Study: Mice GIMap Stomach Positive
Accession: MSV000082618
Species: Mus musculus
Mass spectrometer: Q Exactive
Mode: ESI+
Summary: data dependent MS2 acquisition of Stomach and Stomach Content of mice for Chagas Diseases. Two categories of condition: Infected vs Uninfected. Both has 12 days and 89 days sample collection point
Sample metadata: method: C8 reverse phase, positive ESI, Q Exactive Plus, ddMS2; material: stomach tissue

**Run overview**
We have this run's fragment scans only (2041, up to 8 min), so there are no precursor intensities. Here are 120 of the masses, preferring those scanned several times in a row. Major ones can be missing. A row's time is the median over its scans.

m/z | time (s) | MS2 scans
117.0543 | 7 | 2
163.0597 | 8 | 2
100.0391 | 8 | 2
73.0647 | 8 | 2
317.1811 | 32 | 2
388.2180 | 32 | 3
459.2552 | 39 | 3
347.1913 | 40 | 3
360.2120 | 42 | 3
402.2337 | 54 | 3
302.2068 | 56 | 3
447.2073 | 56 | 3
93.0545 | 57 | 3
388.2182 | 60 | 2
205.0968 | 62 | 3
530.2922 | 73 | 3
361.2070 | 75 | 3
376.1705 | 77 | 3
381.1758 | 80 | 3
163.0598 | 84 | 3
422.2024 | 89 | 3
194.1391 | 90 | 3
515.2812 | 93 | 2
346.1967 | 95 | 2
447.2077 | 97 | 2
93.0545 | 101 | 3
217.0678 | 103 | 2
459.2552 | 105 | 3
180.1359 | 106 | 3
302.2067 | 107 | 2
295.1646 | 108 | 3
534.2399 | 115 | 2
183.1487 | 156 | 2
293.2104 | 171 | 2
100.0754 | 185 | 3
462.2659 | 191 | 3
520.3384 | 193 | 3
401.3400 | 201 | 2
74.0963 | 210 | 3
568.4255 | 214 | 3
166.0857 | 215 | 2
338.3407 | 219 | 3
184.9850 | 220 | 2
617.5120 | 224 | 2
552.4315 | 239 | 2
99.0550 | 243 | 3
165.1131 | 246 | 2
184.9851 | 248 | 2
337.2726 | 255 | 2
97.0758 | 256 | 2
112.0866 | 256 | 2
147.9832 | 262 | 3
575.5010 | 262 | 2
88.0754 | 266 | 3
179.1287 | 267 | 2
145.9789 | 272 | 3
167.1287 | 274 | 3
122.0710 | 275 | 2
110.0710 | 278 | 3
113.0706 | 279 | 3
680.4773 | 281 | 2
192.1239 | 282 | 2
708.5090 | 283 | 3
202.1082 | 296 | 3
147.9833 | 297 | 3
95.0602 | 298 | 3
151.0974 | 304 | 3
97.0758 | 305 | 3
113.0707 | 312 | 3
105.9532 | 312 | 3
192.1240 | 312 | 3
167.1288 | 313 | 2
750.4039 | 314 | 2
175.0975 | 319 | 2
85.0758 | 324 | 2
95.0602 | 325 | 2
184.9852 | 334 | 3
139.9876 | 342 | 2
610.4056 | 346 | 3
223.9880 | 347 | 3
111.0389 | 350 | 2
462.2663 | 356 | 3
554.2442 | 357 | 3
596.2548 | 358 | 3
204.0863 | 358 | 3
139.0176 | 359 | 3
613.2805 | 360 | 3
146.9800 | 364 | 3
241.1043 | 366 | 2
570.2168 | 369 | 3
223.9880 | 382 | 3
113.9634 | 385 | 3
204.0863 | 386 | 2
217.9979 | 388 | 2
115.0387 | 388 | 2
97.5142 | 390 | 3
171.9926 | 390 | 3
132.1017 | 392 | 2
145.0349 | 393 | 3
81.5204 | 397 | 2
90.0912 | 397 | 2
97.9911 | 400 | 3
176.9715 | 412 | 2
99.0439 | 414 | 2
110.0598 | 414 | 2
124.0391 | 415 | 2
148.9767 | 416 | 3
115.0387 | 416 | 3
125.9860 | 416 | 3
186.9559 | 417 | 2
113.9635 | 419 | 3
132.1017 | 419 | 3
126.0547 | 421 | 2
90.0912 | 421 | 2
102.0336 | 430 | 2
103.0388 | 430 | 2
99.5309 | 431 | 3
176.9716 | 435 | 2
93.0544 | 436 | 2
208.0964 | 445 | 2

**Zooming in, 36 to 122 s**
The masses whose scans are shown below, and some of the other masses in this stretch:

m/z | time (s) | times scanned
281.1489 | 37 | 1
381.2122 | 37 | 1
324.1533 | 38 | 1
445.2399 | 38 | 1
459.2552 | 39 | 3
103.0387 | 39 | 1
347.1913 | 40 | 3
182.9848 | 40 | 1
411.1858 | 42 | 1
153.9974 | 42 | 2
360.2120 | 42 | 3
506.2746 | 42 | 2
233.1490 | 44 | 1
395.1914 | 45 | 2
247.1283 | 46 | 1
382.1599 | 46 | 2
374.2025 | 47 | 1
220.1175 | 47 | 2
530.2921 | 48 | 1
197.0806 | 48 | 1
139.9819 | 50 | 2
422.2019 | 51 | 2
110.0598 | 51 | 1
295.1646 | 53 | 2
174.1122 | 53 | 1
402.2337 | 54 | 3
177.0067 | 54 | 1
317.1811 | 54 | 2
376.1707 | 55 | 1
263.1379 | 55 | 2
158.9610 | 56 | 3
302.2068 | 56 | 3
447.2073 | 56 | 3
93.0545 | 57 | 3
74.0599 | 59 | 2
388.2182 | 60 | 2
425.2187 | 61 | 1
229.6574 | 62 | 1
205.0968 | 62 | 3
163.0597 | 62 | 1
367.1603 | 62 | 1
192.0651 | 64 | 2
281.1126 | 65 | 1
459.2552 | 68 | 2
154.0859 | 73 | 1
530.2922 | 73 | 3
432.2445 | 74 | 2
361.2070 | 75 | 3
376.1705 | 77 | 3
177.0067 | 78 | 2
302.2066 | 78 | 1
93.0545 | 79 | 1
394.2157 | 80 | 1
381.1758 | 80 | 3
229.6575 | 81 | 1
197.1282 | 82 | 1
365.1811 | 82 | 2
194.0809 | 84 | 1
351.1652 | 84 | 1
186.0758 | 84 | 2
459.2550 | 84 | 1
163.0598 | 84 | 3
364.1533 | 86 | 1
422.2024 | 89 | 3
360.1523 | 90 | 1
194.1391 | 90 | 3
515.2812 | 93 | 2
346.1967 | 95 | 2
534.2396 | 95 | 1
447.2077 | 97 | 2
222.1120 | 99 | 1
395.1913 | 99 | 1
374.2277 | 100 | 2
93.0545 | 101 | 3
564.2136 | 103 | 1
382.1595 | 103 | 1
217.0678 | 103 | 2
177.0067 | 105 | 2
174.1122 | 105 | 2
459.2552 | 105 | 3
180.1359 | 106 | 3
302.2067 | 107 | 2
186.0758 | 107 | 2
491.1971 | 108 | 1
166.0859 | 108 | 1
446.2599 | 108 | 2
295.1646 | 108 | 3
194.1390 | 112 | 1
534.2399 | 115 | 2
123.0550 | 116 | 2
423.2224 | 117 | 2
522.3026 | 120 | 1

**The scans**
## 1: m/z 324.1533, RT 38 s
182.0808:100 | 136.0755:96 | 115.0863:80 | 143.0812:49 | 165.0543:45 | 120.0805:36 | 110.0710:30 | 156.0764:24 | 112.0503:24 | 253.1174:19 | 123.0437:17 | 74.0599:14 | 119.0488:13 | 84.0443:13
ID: Tentatively Ala-Ala-Tyr, CC(N)C(=O)NC(C)C(=O)NC(Cc1ccc(O)cc1)C(=O)O or a related isomer (C15H21N3O5, [M+H]+).

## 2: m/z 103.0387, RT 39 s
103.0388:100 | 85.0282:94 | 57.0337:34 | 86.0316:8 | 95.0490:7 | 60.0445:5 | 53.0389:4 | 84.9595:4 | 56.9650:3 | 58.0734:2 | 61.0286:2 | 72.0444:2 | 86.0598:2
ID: Precursor loses H2O to 85.0282, CH2O2 to 57.0337. Ion formula probably C4H7O3+.

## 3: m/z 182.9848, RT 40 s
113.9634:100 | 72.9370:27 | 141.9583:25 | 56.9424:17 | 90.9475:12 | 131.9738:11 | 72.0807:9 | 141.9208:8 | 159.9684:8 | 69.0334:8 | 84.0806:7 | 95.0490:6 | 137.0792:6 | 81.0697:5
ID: Likely inorganic or metal-containing ion.

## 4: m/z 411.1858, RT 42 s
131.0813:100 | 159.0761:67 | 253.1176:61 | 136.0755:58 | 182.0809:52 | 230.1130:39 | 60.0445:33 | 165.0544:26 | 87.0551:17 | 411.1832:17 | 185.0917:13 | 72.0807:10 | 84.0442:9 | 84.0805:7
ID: Ion C18H27N4O7+, likely [M+H]+ of C18H26N4O7; structure open. Class: Polypeptides.
Chance of each structure for C18H26N4O7 [M+H]+:
- CC(NC(=O)C(N)CO)C(=O)NC(C)C(=O)NC(Cc1ccc(O)cc1)C(=O)O (in silico) 19%
- not listed 81%

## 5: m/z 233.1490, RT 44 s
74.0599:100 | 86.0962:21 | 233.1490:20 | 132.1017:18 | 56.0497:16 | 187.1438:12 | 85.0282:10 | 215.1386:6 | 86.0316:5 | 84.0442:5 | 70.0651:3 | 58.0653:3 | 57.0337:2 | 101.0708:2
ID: Precursor loses CH2O2 to 187.1438. Ion C10H21N2O4+, likely [M+H]+ of C10H20N2O4; structure open. Class: Carboxylic acids and derivatives.

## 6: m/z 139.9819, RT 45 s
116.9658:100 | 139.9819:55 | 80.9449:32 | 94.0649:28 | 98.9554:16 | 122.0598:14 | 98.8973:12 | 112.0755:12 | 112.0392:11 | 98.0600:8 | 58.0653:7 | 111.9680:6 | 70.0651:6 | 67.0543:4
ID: Likely inorganic or metal-containing ion.

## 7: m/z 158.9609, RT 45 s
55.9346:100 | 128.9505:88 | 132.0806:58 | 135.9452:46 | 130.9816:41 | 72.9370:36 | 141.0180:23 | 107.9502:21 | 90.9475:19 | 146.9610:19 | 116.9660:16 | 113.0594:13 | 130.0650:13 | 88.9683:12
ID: Likely inorganic or metal-containing ion.

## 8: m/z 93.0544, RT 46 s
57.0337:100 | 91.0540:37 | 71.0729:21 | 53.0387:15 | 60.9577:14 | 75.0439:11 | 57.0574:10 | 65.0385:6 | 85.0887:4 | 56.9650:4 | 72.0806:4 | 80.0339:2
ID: Precursor loses H2O to 75.0439, 2 H2O to 57.0337. Likely Glycerol, OCC(O)CO (C3H8O3, [M+H]+). Class: Organooxygen compounds.
Chance of each structure for C3H8O3 [M+H]+:
- Glycerol, OCC(O)CO 79%
- not listed 21%

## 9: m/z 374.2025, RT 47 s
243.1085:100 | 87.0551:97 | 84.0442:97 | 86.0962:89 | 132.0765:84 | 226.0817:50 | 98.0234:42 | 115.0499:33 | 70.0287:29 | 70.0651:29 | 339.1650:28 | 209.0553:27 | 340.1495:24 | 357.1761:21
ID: Precursor loses NH3 to 357.1761, H2O + NH3 to 339.1650. Tentatively Asn-Gln-Ile, CCC(C)C(NC(=O)C(CCC(N)=O)NC(=O)C(N)CC(N)=O)C(=O)O or a related isomer (C15H27N5O6, [M+H]+). Class: Polypeptides.
Chance of each structure for C15H27N5O6 [M+H]+:
- Asn-Gln-Ile, CCC(C)C(NC(=O)C(CCC(N)=O)NC(=O)C(N)CC(N)=O)C(=O)O 20%
- Asn-Gln-Leu, CC(C)CC(NC(=O)C(CCC(N)=O)NC(=O)C(N)CC(N)=O)C(=O)O 11%
- not listed 69%

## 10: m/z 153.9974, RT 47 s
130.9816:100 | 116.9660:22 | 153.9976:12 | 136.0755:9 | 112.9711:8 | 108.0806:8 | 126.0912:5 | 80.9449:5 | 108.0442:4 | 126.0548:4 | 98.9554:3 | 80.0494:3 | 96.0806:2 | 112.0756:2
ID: Likely inorganic or metal-containing ion.

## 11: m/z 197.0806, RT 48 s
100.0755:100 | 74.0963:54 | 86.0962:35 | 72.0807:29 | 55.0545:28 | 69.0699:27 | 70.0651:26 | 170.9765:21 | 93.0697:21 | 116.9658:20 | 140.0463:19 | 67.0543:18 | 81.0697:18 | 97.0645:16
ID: By mass alone: 93.0697 C7H9+, 81.0697 C6H9+, 69.0699 C5H9+, 67.0543 C5H7+, 55.0545 C4H7+.

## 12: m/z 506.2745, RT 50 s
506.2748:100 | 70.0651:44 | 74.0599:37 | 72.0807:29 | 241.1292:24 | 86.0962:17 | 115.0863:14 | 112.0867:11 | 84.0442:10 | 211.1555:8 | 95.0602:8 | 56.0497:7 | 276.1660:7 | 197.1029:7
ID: Ion formula probably C27H40NO8+. The call may need more than this one scan.

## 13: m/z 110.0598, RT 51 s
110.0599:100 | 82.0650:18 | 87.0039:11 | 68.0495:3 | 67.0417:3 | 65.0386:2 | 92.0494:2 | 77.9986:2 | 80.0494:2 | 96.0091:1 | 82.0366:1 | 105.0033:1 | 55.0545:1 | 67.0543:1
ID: Precursor loses H2O to 92.0494, CO to 82.0650, C2H2O to 68.0495, CH3NO to 65.0386. Ion formula probably C6H8NO+.

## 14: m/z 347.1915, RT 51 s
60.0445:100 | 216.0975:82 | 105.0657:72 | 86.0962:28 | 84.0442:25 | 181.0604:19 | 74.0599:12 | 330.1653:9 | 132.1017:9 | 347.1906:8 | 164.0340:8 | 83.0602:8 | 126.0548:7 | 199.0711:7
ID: Ion C14H27N4O6+, likely [M+H]+ of C14H26N4O6; structure open. Class: Carboxylic acids and derivatives.
Chance of each structure for C14H26N4O6 [M+H]+:
- Ser-Gln-Leu, CC(C)CC(NC(=O)C(CCC(N)=O)NC(=O)C(N)CO)C(=O)O 27%
- Ser-Gln-Ile, CCC(C)C(NC(=O)C(CCC(N)=O)NC(=O)C(N)CO)C(=O)O 8%
- not listed 65%

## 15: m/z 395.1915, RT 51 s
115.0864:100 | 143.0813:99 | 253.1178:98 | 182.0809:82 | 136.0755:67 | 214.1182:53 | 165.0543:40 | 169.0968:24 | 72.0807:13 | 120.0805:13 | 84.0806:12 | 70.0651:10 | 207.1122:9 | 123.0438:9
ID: Tentatively CC(N)C(=O)NC(C)C(=O)NC(C)C(=O)NC(Cc1ccc(O)cc1)C(=O)O or a related isomer (C18H26N4O6, [M+H]+).

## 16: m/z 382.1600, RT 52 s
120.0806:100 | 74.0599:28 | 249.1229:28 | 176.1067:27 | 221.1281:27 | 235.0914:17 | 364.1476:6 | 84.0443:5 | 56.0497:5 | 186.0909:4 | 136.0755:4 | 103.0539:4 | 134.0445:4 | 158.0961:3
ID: Tentatively Phe-Thr-Asp, CC(O)C(NC(=O)C(N)Cc1ccccc1)C(=O)NC(CC(=O)O)C(=O)O or a related isomer (C17H23N3O7, [M+H]+). Class: Polypeptides.

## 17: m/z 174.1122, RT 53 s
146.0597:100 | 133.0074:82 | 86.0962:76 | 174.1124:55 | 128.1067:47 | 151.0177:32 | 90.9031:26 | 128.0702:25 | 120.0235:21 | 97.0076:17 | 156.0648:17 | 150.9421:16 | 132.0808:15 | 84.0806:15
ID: Precursor loses CH2O2 to 128.1067, C2H6O to 128.0702. Ion C8H16NO3+, likely [M+H]+ of C8H15NO3; structure open.

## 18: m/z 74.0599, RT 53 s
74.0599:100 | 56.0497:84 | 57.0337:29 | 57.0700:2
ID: Precursor loses NH3 to 57.0337, H2O to 56.0497. The ion is C3H8NO+. May be an in-source fragment.

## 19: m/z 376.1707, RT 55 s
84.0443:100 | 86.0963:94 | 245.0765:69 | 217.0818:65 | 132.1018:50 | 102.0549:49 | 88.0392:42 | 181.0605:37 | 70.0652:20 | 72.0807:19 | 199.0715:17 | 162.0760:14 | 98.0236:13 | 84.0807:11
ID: Ion C15H26N3O8+, likely [M+H]+ of C15H25N3O8; structure open. Class: Polypeptides.
Chance of each structure for C15H25N3O8 [M+H]+:
- Asp-Glu-Leu, CC(C)CC(NC(=O)C(CCC(=O)O)NC(=O)C(N)CC(=O)O)C(=O)O 10%
- Asp-Glu-Ile, CCC(C)C(NC(=O)C(CCC(=O)O)NC(=O)C(N)CC(=O)O)C(=O)O 7%
- Glu-Asp-Ile, CCC(C)C(NC(=O)C(CC(=O)O)NC(=O)C(N)CCC(=O)O)C(=O)O 4%
- not listed 79%

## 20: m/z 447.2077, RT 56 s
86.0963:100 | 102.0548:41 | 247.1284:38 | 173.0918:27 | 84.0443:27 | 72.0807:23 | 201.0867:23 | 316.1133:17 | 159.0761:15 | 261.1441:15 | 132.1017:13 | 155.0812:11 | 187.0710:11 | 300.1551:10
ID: Ion C18H31N4O9+, likely [M+H]+ of C18H30N4O9; structure open.
Chance of each structure for C18H30N4O9 [M+H]+:
- CCC(C)C(NC(=O)C(CC(=O)O)NC(=O)C(CCC(=O)O)NC(=O)C(C)N)C(=O)O (in silico) 8%
- CC(C)CC(NC(=O)C(CC(=O)O)NC(=O)C(CCC(=O)O)NC(=O)C(C)N)C(=O)O (in silico) 5%
- not listed 87%

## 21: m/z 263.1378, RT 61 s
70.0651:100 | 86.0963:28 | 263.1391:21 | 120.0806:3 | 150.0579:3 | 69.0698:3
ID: The ion is C14H19N2O3+. Class: Carboxylic acids and derivatives.

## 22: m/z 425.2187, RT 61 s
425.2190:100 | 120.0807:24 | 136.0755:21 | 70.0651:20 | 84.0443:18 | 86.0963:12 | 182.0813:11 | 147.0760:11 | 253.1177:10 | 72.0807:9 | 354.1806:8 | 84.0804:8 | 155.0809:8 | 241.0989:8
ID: Ion formula probably C17H31N5NaO6+. What was isolated is the M+1 isotope of that ion.

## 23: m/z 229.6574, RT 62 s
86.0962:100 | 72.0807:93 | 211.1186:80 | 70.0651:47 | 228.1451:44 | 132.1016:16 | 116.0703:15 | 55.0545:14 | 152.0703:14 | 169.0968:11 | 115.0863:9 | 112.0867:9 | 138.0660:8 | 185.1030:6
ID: No confident match or formula.

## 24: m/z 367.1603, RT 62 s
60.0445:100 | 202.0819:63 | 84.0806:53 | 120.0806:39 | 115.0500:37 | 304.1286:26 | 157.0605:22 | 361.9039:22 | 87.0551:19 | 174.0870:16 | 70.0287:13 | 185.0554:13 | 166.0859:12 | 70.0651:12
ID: Tentatively Ser-Asn-Phe, NC(=O)CC(NC(=O)C(N)CO)C(=O)NC(Cc1ccccc1)C(=O)O or a related isomer (C16H22N4O6, [M+H]+).

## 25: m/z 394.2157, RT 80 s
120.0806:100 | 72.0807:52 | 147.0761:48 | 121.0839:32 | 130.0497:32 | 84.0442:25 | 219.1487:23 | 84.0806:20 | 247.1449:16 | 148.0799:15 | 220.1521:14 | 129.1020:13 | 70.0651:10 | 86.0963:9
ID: By mass alone: 147.0761 C5H11N2O3+, 130.0497 C5H8NO3+, 120.0806 C8H10N+, 84.0442 C4H6NO+, 72.0807 C4H10N+.

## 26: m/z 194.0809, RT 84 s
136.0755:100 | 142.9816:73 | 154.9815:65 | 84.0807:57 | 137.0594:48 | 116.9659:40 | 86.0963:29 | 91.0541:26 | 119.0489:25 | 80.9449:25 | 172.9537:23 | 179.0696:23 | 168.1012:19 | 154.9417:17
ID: Precursor loses C2H5NO2 to 119.0489. Ion formula probably C10H12NO3+.

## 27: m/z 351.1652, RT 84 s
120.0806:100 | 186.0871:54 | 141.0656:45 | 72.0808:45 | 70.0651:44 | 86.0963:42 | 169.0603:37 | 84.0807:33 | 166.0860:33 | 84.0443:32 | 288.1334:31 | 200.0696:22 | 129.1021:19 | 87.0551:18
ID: Ion C16H23N4O5+, likely [M+H]+ of C16H22N4O5; structure open.

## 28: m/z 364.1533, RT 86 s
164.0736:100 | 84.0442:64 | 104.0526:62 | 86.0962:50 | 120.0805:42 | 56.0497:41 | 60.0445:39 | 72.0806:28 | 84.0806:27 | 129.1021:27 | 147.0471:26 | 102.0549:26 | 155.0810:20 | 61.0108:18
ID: Ion C14H26N3O6S+, likely [M+H]+ of C14H25N3O6S; structure open.

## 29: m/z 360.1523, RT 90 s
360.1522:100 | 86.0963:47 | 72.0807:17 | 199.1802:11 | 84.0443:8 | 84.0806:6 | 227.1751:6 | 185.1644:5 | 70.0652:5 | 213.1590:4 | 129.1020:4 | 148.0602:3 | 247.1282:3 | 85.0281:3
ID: Ion C16H23N3NaO5+, likely [M+Na]+ of C16H23N3O5; structure open. Another ion of the same compound would help confirm this.

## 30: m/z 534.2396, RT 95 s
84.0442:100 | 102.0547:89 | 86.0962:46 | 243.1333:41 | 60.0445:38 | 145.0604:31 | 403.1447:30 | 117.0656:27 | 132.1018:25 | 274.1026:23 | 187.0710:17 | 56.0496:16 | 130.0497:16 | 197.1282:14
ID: Ion C21H36N5O11+, likely [M+H]+ of C21H35N5O11; structure open. Class: Polypeptides.
Chance of each structure for C21H35N5O11 [M+H]+:
- CC(C)CC(NC(=O)C(CCC(=O)O)NC(=O)C(CCC(=O)O)NC(=O)CNC(=O)C(N)CO)C(=O)O (in silico) 8%
- CCC(C)C(NC(=O)C(CCC(=O)O)NC(=O)C(CCC(=O)O)NC(=O)CNC(=O)C(N)CO)C(=O)O (in silico) 5%
- not listed 87%

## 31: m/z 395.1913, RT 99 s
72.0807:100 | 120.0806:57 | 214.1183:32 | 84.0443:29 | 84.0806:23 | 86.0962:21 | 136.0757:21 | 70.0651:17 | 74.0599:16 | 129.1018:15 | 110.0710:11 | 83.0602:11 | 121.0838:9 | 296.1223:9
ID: Ion C18H27N4O6+, likely [M+H]+ of C18H26N4O6; structure open.
Chance of each structure for C18H26N4O6 [M+H]+:
- Val-Asn-Tyr, CC(C)C(N)C(=O)NC(CC(N)=O)C(=O)NC(Cc1ccc(O)cc1)C(=O)O 21%
- not listed 79%

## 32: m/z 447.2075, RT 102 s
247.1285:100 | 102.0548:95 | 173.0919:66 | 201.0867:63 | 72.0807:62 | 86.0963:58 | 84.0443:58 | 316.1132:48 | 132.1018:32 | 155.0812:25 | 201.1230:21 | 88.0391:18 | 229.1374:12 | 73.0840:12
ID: Ion C18H31N4O9+, likely [M+H]+ of C18H30N4O9; structure open. Class: Polypeptides.
Chance of each structure for C18H30N4O9 [M+H]+:
- CCC(C)C(NC(=O)C(CC(=O)O)NC(=O)C(CCC(=O)O)NC(=O)C(C)N)C(=O)O (in silico) 8%
- CC(C)CC(NC(=O)C(CC(=O)O)NC(=O)C(CCC(=O)O)NC(=O)C(C)N)C(=O)O (in silico) 5%
- not listed 87%

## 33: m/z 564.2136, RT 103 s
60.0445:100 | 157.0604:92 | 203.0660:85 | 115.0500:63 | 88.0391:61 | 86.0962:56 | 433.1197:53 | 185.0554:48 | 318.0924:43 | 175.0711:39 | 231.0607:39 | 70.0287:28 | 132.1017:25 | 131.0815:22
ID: Ion C21H34N5O13+, likely [M+H]+ of C21H33N5O13; structure open. Class: Carboxylic acids and derivatives.
Chance of each structure for C21H33N5O13 [M+H]+:
- CC(C)CC(NC(=O)C(CC(=O)O)NC(=O)C(CC(=O)O)NC(=O)C(CC(=O)O)NC(=O)C(N)CO)C(=O)O (in silico) 13%
- CC(C)CC(NC(=O)C(CC(=O)O)NC(=O)C(CO)NC(=O)C(CC(=O)O)NC(=O)C(N)CC(=O)O)C(=O)O (in silico) 3%
- not listed 84%

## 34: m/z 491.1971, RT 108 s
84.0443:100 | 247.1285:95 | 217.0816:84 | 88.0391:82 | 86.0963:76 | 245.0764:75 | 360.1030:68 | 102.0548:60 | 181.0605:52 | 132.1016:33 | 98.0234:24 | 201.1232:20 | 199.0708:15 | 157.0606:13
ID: Ion C19H31N4O11+, likely [M+H]+ of C19H30N4O11; structure open.
Chance of each structure for C19H30N4O11 [M+H]+:
- CC(C)CC(NC(=O)C(CC(=O)O)NC(=O)C(CCC(=O)O)NC(=O)C(N)CC(=O)O)C(=O)O (in silico) 13%
- CCC(C)C(NC(=O)C(CC(=O)O)NC(=O)C(CCC(=O)O)NC(=O)C(N)CC(=O)O)C(=O)O (in silico) 5%
- not listed 82%

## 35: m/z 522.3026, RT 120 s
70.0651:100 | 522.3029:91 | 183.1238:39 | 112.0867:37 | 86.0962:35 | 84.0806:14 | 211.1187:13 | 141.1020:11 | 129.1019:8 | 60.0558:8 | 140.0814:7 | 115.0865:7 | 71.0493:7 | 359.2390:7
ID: Ion C24H40N7O6+, likely [M+H]+ of C24H39N7O6; structure open.
Chance of each structure for C24H39N7O6 [M+H]+:
- CCC(C)C(NC(=O)C(C)NC(=O)C(N)CCCNC(=N)N)C(=O)NC(Cc1ccc(O)cc1)C(=O)O (in silico) 17%
- not listed 83%

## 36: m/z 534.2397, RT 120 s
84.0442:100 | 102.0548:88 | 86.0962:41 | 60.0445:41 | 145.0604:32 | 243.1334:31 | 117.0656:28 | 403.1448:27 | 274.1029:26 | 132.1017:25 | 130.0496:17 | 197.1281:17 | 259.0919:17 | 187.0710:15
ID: Ion C21H36N5O11+, likely [M+H]+ of C21H35N5O11; structure open.
Chance of each structure for C21H35N5O11 [M+H]+:
- CC(C)CC(NC(=O)C(CCC(=O)O)NC(=O)C(CCC(=O)O)NC(=O)CNC(=O)C(N)CO)C(=O)O (in silico) 8%
- CCC(C)C(NC(=O)C(CCC(=O)O)NC(=O)C(CCC(=O)O)NC(=O)CNC(=O)C(N)CO)C(=O)O (in silico) 5%
- not listed 87%

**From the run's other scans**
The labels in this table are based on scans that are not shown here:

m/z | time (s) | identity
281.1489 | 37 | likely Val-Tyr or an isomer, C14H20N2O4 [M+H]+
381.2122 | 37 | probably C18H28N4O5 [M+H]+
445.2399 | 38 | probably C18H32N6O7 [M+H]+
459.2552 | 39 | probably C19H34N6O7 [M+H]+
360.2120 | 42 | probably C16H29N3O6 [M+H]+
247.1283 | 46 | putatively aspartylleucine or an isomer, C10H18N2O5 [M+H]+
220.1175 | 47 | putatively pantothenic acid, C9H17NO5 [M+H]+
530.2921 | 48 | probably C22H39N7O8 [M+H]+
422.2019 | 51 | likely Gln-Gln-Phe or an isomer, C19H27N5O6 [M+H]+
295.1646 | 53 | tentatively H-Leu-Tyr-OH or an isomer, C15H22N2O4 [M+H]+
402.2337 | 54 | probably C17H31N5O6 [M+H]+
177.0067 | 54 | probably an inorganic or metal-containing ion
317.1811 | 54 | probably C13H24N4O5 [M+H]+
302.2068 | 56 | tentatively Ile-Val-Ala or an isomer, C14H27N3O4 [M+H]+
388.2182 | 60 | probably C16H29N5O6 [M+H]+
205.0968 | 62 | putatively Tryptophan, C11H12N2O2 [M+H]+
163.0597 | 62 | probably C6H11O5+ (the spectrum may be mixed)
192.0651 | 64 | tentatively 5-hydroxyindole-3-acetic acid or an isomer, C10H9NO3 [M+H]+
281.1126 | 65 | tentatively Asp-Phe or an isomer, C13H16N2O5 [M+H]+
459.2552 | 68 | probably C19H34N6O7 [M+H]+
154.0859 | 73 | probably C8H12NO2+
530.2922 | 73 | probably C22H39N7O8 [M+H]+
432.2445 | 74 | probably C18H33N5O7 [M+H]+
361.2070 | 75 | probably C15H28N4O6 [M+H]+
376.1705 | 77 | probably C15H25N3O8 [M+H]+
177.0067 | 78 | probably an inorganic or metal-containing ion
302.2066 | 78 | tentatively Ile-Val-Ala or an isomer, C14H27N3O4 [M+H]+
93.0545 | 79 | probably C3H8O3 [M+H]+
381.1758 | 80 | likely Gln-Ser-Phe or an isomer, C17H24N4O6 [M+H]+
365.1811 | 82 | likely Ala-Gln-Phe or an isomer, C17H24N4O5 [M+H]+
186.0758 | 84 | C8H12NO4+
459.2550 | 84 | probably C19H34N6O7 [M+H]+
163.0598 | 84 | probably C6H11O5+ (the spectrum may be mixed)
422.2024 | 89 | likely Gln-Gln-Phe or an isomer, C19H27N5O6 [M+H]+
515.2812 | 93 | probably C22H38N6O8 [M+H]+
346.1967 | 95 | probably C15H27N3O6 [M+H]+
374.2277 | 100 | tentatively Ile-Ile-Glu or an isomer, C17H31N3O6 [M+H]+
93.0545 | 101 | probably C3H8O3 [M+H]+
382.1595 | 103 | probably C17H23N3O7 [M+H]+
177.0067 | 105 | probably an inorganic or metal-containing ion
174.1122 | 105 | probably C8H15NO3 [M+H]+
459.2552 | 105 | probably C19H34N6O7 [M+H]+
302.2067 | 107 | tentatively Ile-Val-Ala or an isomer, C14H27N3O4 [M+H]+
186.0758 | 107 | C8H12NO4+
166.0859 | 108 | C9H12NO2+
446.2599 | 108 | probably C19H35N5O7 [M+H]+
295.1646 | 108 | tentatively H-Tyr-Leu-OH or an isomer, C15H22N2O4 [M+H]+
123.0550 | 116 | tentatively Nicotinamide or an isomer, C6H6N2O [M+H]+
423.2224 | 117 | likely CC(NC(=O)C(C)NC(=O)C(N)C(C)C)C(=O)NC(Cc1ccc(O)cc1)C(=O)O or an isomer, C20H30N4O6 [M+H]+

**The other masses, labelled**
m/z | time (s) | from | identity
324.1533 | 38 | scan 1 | tentatively Ala-Ala-Tyr or an isomer, C15H21N3O5 [M+H]+
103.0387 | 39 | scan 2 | tentatively C4H7O3+
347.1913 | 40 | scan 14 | probably C14H26N4O6 [M+H]+
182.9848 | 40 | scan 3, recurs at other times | probably an inorganic or metal-containing ion (perhaps background, or a peak's tail)
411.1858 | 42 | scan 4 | probably C18H26N4O7 [M+H]+
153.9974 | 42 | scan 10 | probably an inorganic or metal-containing ion
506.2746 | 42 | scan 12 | tentatively C27H40NO8+
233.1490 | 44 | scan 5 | probably C10H20N2O4 [M+H]+
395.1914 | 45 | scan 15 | tentatively CC(N)C(=O)NC(C)C(=O)NC(C)C(=O)NC(Cc1ccc(O)cc1)C(=O)O or an isomer, C18H26N4O6 [M+H]+
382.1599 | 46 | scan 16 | tentatively Phe-Thr-Asp or an isomer, C17H23N3O7 [M+H]+
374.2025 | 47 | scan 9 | tentatively Asn-Gln-Ile or an isomer, C15H27N5O6 [M+H]+
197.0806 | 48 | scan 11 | unknown
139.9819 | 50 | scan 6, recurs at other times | probably an inorganic or metal-containing ion (perhaps background, or a peak's tail)
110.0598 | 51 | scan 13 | tentatively C6H8NO+
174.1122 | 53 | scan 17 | probably C8H15NO3 [M+H]+
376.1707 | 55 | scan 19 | probably C15H25N3O8 [M+H]+
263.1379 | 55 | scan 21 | C14H19N2O3+
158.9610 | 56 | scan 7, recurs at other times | probably an inorganic or metal-containing ion (perhaps background, or a peak's tail)
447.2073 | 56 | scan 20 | probably C18H30N4O9 [M+H]+
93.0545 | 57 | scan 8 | likely Glycerol, C3H8O3 [M+H]+
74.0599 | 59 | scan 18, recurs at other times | C3H8NO+ (perhaps background, or a peak's tail)
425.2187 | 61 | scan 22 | perhaps an isotope peak of C17H31N5NaO6+
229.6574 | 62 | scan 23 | unknown
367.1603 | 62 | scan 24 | tentatively Ser-Asn-Phe or an isomer, C16H22N4O6 [M+H]+
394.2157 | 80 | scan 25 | unknown
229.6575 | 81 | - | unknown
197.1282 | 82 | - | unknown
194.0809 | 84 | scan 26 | tentatively C10H12NO3+
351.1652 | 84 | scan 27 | probably C16H22N4O5 [M+H]+
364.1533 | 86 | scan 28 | probably C14H25N3O6S [M+H]+
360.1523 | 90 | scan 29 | probably C16H23N3O5 [M+Na]+
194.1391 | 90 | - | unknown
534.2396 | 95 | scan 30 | probably C21H35N5O11 [M+H]+
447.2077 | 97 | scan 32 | probably C18H30N4O9 [M+H]+
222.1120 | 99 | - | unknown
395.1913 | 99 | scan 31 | probably C18H26N4O6 [M+H]+
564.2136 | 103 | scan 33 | probably C21H33N5O13 [M+H]+
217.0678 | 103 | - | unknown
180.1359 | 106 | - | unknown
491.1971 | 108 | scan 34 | probably C19H30N4O11 [M+H]+
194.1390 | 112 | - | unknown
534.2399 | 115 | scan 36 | probably C21H35N5O11 [M+H]+
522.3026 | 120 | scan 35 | probably C24H39N7O6 [M+H]+